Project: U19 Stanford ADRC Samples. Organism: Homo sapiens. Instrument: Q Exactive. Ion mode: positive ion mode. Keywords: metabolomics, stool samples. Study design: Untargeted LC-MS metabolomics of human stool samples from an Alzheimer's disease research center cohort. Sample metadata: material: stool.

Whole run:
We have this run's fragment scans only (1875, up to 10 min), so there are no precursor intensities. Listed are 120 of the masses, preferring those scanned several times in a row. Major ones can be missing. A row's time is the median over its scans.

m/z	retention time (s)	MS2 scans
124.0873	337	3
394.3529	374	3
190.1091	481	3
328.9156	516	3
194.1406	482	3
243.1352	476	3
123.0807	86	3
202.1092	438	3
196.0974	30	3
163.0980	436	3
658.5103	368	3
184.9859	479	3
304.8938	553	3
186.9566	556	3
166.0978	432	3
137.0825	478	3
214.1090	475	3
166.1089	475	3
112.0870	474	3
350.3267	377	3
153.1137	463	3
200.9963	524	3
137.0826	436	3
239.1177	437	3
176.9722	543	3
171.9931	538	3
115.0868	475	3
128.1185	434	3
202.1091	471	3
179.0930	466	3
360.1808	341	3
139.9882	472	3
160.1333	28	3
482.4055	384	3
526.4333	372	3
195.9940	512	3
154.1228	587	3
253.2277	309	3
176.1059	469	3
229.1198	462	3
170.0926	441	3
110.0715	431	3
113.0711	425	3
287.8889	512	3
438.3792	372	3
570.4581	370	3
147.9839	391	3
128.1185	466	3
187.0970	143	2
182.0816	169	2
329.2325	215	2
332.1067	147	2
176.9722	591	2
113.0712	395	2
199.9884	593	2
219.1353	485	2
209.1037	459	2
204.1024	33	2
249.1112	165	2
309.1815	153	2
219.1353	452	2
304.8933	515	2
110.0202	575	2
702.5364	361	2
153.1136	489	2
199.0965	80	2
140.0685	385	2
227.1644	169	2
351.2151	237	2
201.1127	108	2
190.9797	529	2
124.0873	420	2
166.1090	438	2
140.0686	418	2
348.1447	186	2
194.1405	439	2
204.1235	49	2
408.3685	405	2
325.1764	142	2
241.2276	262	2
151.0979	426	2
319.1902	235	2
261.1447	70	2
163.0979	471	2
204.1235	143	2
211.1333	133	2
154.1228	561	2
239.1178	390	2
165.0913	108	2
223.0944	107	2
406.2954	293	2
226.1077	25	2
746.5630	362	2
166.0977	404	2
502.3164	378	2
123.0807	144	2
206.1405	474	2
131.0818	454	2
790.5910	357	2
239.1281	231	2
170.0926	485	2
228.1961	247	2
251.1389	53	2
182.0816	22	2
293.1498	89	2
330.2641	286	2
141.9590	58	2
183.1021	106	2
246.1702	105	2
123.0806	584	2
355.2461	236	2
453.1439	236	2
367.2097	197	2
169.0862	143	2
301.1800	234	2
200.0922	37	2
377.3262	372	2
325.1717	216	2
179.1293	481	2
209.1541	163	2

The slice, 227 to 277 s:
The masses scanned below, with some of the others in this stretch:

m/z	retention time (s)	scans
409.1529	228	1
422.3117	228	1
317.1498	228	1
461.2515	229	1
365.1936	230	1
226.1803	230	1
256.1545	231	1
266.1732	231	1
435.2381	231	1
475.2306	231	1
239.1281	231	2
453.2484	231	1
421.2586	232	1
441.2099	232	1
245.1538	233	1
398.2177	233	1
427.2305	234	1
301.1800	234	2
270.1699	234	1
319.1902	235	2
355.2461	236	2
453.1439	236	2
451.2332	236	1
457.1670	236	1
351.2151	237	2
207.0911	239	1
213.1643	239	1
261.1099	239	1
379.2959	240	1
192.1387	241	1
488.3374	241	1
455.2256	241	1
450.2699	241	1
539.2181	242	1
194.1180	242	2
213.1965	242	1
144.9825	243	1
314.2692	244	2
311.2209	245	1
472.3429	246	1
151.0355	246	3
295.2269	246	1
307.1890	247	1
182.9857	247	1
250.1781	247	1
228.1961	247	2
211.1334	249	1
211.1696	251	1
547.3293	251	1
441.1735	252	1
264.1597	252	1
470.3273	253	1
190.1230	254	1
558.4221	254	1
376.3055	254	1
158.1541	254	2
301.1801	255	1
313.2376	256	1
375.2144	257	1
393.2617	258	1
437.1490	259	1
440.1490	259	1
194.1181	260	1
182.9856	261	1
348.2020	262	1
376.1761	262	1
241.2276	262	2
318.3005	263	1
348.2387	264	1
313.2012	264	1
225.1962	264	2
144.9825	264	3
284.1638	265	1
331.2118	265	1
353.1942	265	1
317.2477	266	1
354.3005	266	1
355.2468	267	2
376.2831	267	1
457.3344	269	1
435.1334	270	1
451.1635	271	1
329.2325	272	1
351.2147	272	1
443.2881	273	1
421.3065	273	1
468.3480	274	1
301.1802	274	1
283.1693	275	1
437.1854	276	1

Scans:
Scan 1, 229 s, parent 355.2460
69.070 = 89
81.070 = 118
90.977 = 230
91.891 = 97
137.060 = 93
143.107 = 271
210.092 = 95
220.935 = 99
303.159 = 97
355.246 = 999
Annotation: Small ions: 143.107 C8H15O2+, 81.070 C6H9+, 69.070 C5H9+.

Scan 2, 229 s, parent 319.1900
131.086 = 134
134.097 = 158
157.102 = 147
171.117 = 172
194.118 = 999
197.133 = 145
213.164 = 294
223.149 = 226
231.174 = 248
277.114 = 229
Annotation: Ion formula probably C19H27O4+. Another ion of the same compound would help confirm this. Estimated probability 0.81.
Fragment ions: 231.174: C16H23O+ loss of C3H4O3; 223.149: C17H19+; 213.164: C16H21+ loss of C3H6O4; 197.133: C15H17+ loss of C4H10O4; 171.117: C13H15+ loss of C6H12O4; 157.102: C12H13+ loss of C7H14O4; 131.086: C10H11+ loss of C9H16O4

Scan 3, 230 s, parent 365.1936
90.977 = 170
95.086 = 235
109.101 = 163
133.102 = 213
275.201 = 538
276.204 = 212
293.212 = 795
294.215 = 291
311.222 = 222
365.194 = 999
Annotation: Small ions: 133.102 C10H13+, 109.101 C8H13+, 95.086 C7H11+.

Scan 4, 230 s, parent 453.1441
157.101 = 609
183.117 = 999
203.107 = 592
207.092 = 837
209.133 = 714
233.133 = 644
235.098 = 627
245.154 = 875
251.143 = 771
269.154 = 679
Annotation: C22H22ClN6O3+; most likely C22H21ClN6O3 as [M+H]+. No structure assigned. This scan alone may not settle the call. Estimated probability 0.86.
Fragment ions: 269.154: C18H21O2+ loss of C4HClN6O; 251.143: C18H19O+; 235.098: C14H11N4+; 233.133: C18H17+; 209.133: C16H17+; 207.092: C14H11N2+; 203.107: C13H15O2+; 183.117: C14H15+; 157.101: C12H13+

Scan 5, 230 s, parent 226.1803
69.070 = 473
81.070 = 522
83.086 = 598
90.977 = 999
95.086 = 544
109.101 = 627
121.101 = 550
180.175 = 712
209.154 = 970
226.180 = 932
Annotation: Ion formula probably C13H24NO2+. Estimated probability 0.84.
Fragment ions: 226.180: C13H24NO2+ (precursor); 209.154: C13H21O2+ loss of NH3; 180.175: C12H22N+ loss of CH2O2; 121.101: C9H13+ loss of C4H11NO2; 109.101: C8H13+ loss of C5H11NO2; 95.086: C7H11+ loss of C6H13NO2; 83.086: C6H11+ loss of C7H13NO2; 81.070: C6H9+ loss of C7H15NO2; 69.070: C5H9+ loss of C8H15NO2

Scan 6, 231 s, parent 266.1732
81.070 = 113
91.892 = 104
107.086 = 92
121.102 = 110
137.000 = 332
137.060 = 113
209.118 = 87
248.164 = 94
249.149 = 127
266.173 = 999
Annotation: C13H25NNaO3+; most likely C13H25NO3 as [M+Na]+. No structure assigned. Another ion of the same compound would help confirm this. Estimated probability 0.78.
Fragment ions: 266.173: C13H25NNaO3+ (precursor); 137.060: C8H9O2+; 121.102: C9H13+; 107.086: C8H11+; 81.070: C6H9+ loss of C7H16NNaO3

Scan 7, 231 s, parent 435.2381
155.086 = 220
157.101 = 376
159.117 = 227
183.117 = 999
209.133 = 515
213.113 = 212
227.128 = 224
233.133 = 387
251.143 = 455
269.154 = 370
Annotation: C24H35O7+; most likely C24H34O7 as [M+H]+. No structure assigned. Estimated probability 0.86.
Fragment ions: 269.154: C18H21O2+ loss of C6H14O5; 233.133: C18H17+; 227.128: C12H19O4+; 213.113: C11H17O4+; 209.133: C16H17+; 183.117: C14H15+; 159.117: C12H15+; 157.101: C12H13+; 155.086: C12H11+
Candidates, with the chance of each: 0.13 CCC(C)C(=O)OC1CC(C(=O)O)C=C2C=CC(C)C(CCC(O)CC(O)CC(=O)O)C21 as [M+H-H2O]+; 0.08 CCC(C)C(=O)OC1CC(C(=O)O)C=C2C=CC(C)C(CCC3CC(O)CC(=O)O3)C21 as [M+H]+ (in silico); 0.79 none of these

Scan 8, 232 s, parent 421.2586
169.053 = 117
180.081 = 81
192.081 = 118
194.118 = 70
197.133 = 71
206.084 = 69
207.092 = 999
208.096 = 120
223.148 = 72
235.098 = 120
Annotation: Unknown.

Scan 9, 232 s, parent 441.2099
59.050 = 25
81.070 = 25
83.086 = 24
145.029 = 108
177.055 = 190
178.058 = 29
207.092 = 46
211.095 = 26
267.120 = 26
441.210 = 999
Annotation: C20H34NaO9+; most likely C20H34O9 as [M+Na]+. No structure assigned. This scan alone may not settle the call. Estimated probability 0.88.
Fragment ions: 441.210: C20H34NaO9+ (precursor); 267.120: C12H20NaO5+ loss of C8H14O4; 211.095: C9H16NaO4+; 177.055: C10H9O3+; 145.029: C9H5O2+; 83.086: C6H11+; 81.070: C6H9+; 59.050: C3H7O+

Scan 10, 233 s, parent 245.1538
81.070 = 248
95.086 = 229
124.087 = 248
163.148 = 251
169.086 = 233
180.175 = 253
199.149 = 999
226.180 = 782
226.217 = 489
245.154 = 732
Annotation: Neutral losses: CH2O2 to 199.149. Small ions: 163.148 C12H19+, 124.087 C6H10N3+, 95.086 C7H11+, 81.070 C6H9+.

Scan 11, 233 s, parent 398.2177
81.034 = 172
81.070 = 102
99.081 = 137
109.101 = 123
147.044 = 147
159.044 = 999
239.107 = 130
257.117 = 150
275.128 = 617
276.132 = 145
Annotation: Ion formula probably C20H32NO7+. Estimated probability 0.51.
Fragment ions: 159.044: C10H7O2+; 147.044: C9H7O2+; 109.101: C8H13+; 99.081: C6H11O+; 81.070: C6H9+; 81.034: C5H5O+

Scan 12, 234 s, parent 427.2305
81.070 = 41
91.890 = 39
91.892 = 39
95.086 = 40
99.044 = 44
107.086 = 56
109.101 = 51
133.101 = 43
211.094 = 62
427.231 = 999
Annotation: Ion formula probably C20H36NaO8+. Estimated probability 0.74.
Fragment ions: 427.231: C20H36NaO8+ (precursor); 211.094: C9H16NaO4+; 133.101: C10H13+; 109.101: C8H13+; 107.086: C8H11+; 99.044: C5H7O2+; 95.086: C7H11+; 81.070: C6H9+

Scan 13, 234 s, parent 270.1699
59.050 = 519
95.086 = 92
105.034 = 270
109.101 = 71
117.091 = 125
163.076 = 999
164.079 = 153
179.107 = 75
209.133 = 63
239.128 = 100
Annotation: Neutral losses: CH5N to 239.128. Small ions: 117.091 C6H13O2+, 109.101 C8H13+, 95.086 C7H11+, 59.050 C3H7O+. Formula candidates: C14H24NO4+ 0.18.

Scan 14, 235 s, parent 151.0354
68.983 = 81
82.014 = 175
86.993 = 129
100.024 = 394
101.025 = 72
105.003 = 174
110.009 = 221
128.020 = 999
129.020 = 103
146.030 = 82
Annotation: Reads as magnesium adduct ion (MgC5H7N2O2+). Estimated probability 0.79.

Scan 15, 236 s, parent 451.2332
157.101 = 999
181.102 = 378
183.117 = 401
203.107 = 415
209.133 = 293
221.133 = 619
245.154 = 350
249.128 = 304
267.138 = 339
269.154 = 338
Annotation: Ion formula probably C24H35O8+. Estimated probability 0.84.
Fragment ions: 269.154: C18H21O2+ loss of C6H14O6; 245.154: C16H21O2+; 221.133: C17H17+; 209.133: C16H17+; 203.107: C13H15O2+; 183.117: C14H15+; 181.102: C14H13+; 157.101: C12H13+

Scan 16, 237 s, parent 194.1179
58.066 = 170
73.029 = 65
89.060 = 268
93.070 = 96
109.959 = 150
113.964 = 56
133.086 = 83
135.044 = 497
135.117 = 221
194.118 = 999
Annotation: Ion formula probably C11H16NO2+. Estimated probability 0.80.
Fragment ions: 194.118: C11H16NO2+ (precursor); 135.117: C10H15+ loss of CHNO2; 135.044: C8H7O2+ loss of C3H9N; 93.070: C7H9+ loss of C4H7NO2; 73.029: C3H5O2+ loss of C8H11N; 58.066: C3H8N+ loss of C8H8O2

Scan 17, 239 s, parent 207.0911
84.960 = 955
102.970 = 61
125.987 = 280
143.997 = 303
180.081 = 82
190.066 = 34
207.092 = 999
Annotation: Ion formula probably C14H11N2+. May be an in-source fragment. Much of the strong signal is not assigned to this ion.

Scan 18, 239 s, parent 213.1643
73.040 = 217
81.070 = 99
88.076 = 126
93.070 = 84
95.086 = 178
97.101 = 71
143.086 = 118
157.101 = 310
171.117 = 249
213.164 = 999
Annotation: Ion formula probably C16H21+. Estimated probability 0.84.
Fragment ions: 213.164: C16H21+ (precursor); 171.117: C13H15+ loss of C3H6; 157.101: C12H13+ loss of C4H8; 143.086: C11H11+ loss of C5H10; 97.101: C7H13+ loss of C9H8; 95.086: C7H11+ loss of C9H10; 93.070: C7H9+ loss of C9H12; 81.070: C6H9+ loss of C10H12

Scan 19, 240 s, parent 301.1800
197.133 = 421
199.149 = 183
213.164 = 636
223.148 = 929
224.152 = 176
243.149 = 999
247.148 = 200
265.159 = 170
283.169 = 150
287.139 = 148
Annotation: C19H25O3+; most likely C19H24O3 as [M+H]+. No structure assigned. Estimated probability 0.94.
Fragment ions: 283.169: C19H23O2+ loss of H2O; 265.159: C19H21O+ loss of 2 H2O; 247.148: C19H19+ loss of 3 H2O; 223.148: C17H19+ loss of C2H6O3; 213.164: C16H21+ loss of C3H4O3; 199.149: C15H19+ loss of C4H6O3; 197.133: C15H17+ loss of C4H8O3
Candidates for C19H24O3 [M+H]+, with the chance of each: 0.41 Cc1ccc2c(c1)C=CC(C)C2CCC1CC(O)CC(=O)O1; 0.04 6-[(E)-2-(2-cyclohexylphenyl)ethenyl]-4-hydroxyoxan-2-one, O=C1CC(O)CC(C=Cc2ccccc2C2CCCCC2)O1; 0.55 none of these

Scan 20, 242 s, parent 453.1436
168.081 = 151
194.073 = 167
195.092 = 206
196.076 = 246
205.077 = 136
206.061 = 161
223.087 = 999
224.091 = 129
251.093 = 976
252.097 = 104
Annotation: C22H22ClN6O3+; most likely C22H21ClN6O3 as [M+H]+. No structure assigned. Estimated probability 0.93. Class: Benzene and substituted derivatives.
Fragment ions: 251.093: C14H11N4O+; 223.087: C14H11N2O+; 206.061: C14H8NO+; 205.077: C14H9N2+; 196.076: C13H10NO+; 195.092: C13H11N2+; 194.073: C11H13ClN+; 168.081: C12H10N+
Candidates for C22H21ClN6O3 [M+H]+, with the chance of each: 0.09 CCCCc1nc(Cl)c(C(=O)O)n1Cc1ccc(-c2ccccc2-c2nn[nH]n2)c(O)c1 (in silico); 0.08 CCCCc1nc(Cl)c(C(=O)O)n1Cc1ccc(-c2ccc(O)cc2-c2nn[nH]n2)cc1; 0.04 CCCCc1nc(Cl)c(C(=O)O)n1Cc1ccc(-c2cc(O)ccc2-c2nn[nH]n2)cc1 (in silico); 0.79 none of these

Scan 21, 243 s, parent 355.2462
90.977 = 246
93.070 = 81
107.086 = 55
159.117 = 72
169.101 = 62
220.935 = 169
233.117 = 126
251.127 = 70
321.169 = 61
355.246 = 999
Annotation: Ion formula C18H36NaO5+; adduct and structure open. Another ion of the same compound would help confirm this.

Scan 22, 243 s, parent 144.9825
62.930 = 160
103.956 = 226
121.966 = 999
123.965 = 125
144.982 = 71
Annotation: Reads as inorganic or metal-containing ion. Estimated probability 0.80.

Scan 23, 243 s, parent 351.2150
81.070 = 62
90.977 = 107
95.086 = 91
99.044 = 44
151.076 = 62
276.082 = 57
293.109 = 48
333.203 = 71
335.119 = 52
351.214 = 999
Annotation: Ion formula probably C18H32NaO5+. Another ion of the same compound would help confirm this.

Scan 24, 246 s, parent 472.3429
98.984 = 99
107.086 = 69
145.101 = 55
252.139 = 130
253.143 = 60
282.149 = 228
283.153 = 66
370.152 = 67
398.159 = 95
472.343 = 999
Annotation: Ion formula probably C29H46NO4+.

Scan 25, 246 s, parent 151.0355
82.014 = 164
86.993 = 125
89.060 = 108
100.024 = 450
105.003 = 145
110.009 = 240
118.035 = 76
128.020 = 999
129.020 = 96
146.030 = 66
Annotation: Reads as magnesium adduct ion (MgC5H7N2O2+). Estimated probability 0.79.

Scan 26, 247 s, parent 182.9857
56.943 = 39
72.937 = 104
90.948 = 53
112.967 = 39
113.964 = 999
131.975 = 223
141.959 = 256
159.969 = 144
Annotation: Reads as inorganic or metal-containing ion. Estimated probability 0.80.

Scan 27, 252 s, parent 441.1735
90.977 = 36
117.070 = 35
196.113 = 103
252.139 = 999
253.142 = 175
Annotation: No confident match or formula.

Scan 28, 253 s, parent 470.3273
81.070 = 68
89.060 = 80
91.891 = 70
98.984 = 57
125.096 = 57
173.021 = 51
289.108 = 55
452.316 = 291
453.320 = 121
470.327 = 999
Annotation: Ion formula probably C29H44NO4+.

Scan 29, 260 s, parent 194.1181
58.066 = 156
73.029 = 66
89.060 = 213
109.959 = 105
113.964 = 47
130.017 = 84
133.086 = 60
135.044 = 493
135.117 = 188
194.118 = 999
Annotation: Ion formula probably C11H16NO2+. Estimated probability 0.80.
Fragment ions: 194.118: C11H16NO2+ (precursor); 135.117: C10H15+ loss of CHNO2; 135.044: C8H7O2+ loss of C3H9N; 73.029: C3H5O2+ loss of C8H11N; 58.066: C3H8N+ loss of C8H8O2

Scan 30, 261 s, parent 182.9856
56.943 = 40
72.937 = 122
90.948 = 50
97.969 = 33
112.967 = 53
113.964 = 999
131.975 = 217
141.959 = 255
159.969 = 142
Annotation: Reads as inorganic or metal-containing ion. Estimated probability 0.80.

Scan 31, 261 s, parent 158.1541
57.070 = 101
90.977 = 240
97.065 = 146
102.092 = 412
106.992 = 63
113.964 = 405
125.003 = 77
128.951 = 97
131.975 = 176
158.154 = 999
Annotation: Ion formula probably C9H20NO+. This scan alone may not settle the call.

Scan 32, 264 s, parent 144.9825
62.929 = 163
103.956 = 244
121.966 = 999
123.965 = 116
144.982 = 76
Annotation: Reads as inorganic or metal-containing ion. Estimated probability 0.80.

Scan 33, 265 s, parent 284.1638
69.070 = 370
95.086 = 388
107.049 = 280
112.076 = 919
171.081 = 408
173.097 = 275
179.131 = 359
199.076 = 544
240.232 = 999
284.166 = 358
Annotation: Ion formula probably C18H22NO2+. This scan alone may not settle the call. Estimated probability 0.55.
Fragment ions: 284.166: C18H22NO2+ (precursor); 199.076: C13H11O2+ loss of C5H11N; 179.131: C11H17NO+•; 173.097: C12H13O+ loss of C6H9NO; 171.081: C12H11O+ loss of C6H11NO; 112.076: C6H10NO+ loss of C12H12O; 107.049: C7H7O+ loss of C11H15NO; 95.086: C7H11+ loss of C11H11NO2; 69.070: C5H9+

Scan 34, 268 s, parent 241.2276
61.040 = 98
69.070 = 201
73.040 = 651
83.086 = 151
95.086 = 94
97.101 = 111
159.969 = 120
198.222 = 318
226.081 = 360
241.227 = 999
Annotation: C14H29N2O+; most likely C14H28N2O as [M+H]+. No structure assigned. Estimated probability 0.87.
Fragment ions: 241.227: C14H29N2O+ (precursor); 198.222: C13H28N+ loss of HNCO; 97.101: C7H13+ loss of C7H16N2O; 95.086: C7H11+ loss of C7H18N2O; 83.086: C6H11+ loss of C8H18N2O; 73.040: C2H5N2O+ loss of C12H24; 69.070: C5H9+ loss of C9H20N2O
Candidates for C14H28N2O [M+H]+, with the chance of each: 0.08 5,5-dipentyl-1,3-diazinan-2-one, CCCCCC1(CCCCC)CNC(=O)NC1; 0.08 4-undecylimidazolidin-2-one, CCCCCCCCCCCC1CNC(=O)N1; 0.84 none of these

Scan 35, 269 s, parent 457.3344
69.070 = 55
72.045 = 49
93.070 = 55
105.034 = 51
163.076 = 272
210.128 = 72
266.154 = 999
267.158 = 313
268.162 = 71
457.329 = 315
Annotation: Small ions: 93.070 C7H9+, 69.070 C5H9+.

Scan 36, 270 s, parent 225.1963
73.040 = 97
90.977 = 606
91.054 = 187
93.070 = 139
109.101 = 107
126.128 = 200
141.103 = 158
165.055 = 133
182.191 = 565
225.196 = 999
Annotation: Ion formula probably C13H25N2O+. The call may need more than this one scan. Estimated probability 0.79.
Fragment ions: 225.196: C13H25N2O+ (precursor); 182.191: C12H24N+ loss of HNCO; 141.103: C7H13N2O+ loss of C6H12; 126.128: C8H16N+ loss of C5H9NO; 109.101: C8H13+ loss of C5H12N2O; 93.070: C7H9+ loss of C6H16N2O; 91.054: C7H7+; 73.040: C2H5N2O+ loss of C11H20

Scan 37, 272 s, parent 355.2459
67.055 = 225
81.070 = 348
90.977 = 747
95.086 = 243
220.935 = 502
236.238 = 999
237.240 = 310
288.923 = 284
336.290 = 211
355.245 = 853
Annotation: Small ions: 95.086 C7H11+, 81.070 C6H9+, 67.055 C5H7+.

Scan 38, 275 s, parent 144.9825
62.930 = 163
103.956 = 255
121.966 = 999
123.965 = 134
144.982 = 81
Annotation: Reads as inorganic or metal-containing ion. Estimated probability 0.80.

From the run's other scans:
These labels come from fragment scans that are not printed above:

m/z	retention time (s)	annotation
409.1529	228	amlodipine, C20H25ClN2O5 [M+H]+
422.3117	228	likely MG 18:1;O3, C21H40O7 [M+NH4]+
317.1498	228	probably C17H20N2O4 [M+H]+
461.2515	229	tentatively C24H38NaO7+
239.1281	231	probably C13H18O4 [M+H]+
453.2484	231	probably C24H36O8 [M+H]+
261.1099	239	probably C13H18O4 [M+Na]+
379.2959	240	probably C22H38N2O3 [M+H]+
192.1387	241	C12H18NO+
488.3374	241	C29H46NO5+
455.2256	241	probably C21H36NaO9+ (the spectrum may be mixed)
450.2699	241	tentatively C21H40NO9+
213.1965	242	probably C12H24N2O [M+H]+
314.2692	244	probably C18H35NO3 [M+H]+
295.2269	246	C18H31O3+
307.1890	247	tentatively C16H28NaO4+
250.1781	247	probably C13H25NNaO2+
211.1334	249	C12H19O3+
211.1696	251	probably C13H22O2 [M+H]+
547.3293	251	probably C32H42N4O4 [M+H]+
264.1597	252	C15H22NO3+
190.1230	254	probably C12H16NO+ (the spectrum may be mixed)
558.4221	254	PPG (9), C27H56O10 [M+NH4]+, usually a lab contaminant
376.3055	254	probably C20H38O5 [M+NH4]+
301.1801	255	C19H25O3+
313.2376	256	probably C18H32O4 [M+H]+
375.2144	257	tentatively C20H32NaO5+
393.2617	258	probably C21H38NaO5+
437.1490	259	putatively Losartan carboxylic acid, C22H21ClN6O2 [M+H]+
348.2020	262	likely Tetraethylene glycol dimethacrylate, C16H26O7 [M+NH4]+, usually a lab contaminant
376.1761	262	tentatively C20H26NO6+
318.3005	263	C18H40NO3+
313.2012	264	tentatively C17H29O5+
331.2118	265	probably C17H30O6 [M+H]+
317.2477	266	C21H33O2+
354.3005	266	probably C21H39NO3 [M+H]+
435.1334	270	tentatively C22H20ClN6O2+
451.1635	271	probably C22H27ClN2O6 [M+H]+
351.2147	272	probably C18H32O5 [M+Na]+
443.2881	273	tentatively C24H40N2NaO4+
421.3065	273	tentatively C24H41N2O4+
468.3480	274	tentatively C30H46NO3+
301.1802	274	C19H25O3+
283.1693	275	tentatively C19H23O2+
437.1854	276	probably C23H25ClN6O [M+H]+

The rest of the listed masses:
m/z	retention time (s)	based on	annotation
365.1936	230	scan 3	not assigned
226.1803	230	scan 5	tentatively C13H24NO2+
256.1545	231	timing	probably [M+NH4]+ of the molecule that gives 239.1281 (C13H18O4)
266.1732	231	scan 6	probably C13H25NO3 [M+Na]+
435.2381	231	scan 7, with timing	probably [M+H-H2O]+ of the molecule that gives 453.2484 (C24H36O8)
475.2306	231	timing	probably [M+Na]+ of the molecule that gives 453.2484 (C24H36O8)
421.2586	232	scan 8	not assigned
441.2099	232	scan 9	probably C20H34O9 [M+Na]+
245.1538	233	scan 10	not assigned
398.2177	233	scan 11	tentatively C20H32NO7+
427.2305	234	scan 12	tentatively C20H36NaO8+
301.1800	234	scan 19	probably C19H24O3 [M+H]+
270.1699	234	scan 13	not assigned
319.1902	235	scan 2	tentatively C19H27O4+
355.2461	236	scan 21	probably C18H36NaO5+
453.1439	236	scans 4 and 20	probably C22H21ClN6O3 [M+H]+
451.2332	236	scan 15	tentatively C24H35O8+
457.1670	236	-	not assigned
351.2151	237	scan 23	tentatively C18H32NaO5+
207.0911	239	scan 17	tentatively C14H11N2+ (the spectrum may be mixed)
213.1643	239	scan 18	tentatively C16H21+
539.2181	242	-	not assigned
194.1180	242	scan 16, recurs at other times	tentatively C11H16NO2+ (perhaps background, or a peak's tail)
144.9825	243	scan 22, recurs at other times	probably an inorganic or metal-containing ion (perhaps background, or a peak's tail)
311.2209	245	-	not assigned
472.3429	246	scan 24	tentatively C29H46NO4+
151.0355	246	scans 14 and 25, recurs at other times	probably a magnesium adduct ion (perhaps background, or a peak's tail)
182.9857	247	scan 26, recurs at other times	probably an inorganic or metal-containing ion (perhaps background, or a peak's tail)
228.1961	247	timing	probably [M+NH4]+ of the molecule that gives 211.1696 (C13H22O2)
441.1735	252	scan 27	not assigned
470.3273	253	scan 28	tentatively C29H44NO4+
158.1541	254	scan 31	tentatively C9H20NO+
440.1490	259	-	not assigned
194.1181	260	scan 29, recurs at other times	tentatively C11H16NO2+ (perhaps background, or a peak's tail)
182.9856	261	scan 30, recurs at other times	probably an inorganic or metal-containing ion (perhaps background, or a peak's tail)
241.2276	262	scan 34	probably C14H28N2O [M+H]+
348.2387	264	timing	probably [M+NH4]+ of the molecule that gives 331.2118 (C17H30O6)
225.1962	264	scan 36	tentatively C13H25N2O+
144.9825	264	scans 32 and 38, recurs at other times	probably an inorganic or metal-containing ion (perhaps background, or a peak's tail)
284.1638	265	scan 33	tentatively C18H22NO2+
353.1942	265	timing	probably [M+Na]+ of the molecule that gives 331.2118 (C17H30O6)
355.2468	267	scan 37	not assigned
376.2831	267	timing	probably [M+Na]+ of the molecule that gives 354.3005 (C21H39NO3)
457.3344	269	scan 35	not assigned
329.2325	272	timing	probably [M+H]+ of the molecule that gives 351.2147 (C18H32O5)

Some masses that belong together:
- At 231 s, 2 masses probably come from one molecule, C13H18O4: 239.1281 [M+H]+ and 256.1545 [M+NH4]+.
- At 231 s, 3 masses probably come from one molecule, C24H36O8: 453.2484 [M+H]+, 475.2306 [M+Na]+ and 435.2381 [M+H-H2O]+.
- At 251 s, 2 masses probably come from one molecule, C13H22O2: 211.1696 [M+H]+ and 228.1961 [M+NH4]+.
- At 265 s, 3 masses probably come from one molecule, C17H30O6: 331.2118 [M+H]+, 353.1942 [M+Na]+ and 348.2387 [M+NH4]+.
- At 266 s, 2 masses probably come from one molecule, C21H39NO3: 354.3005 [M+H]+ and 376.2831 [M+Na]+.
- At 272 s, 2 masses probably come from one molecule, C18H32O5: 351.2147 [M+Na]+ and 329.2325 [M+H]+.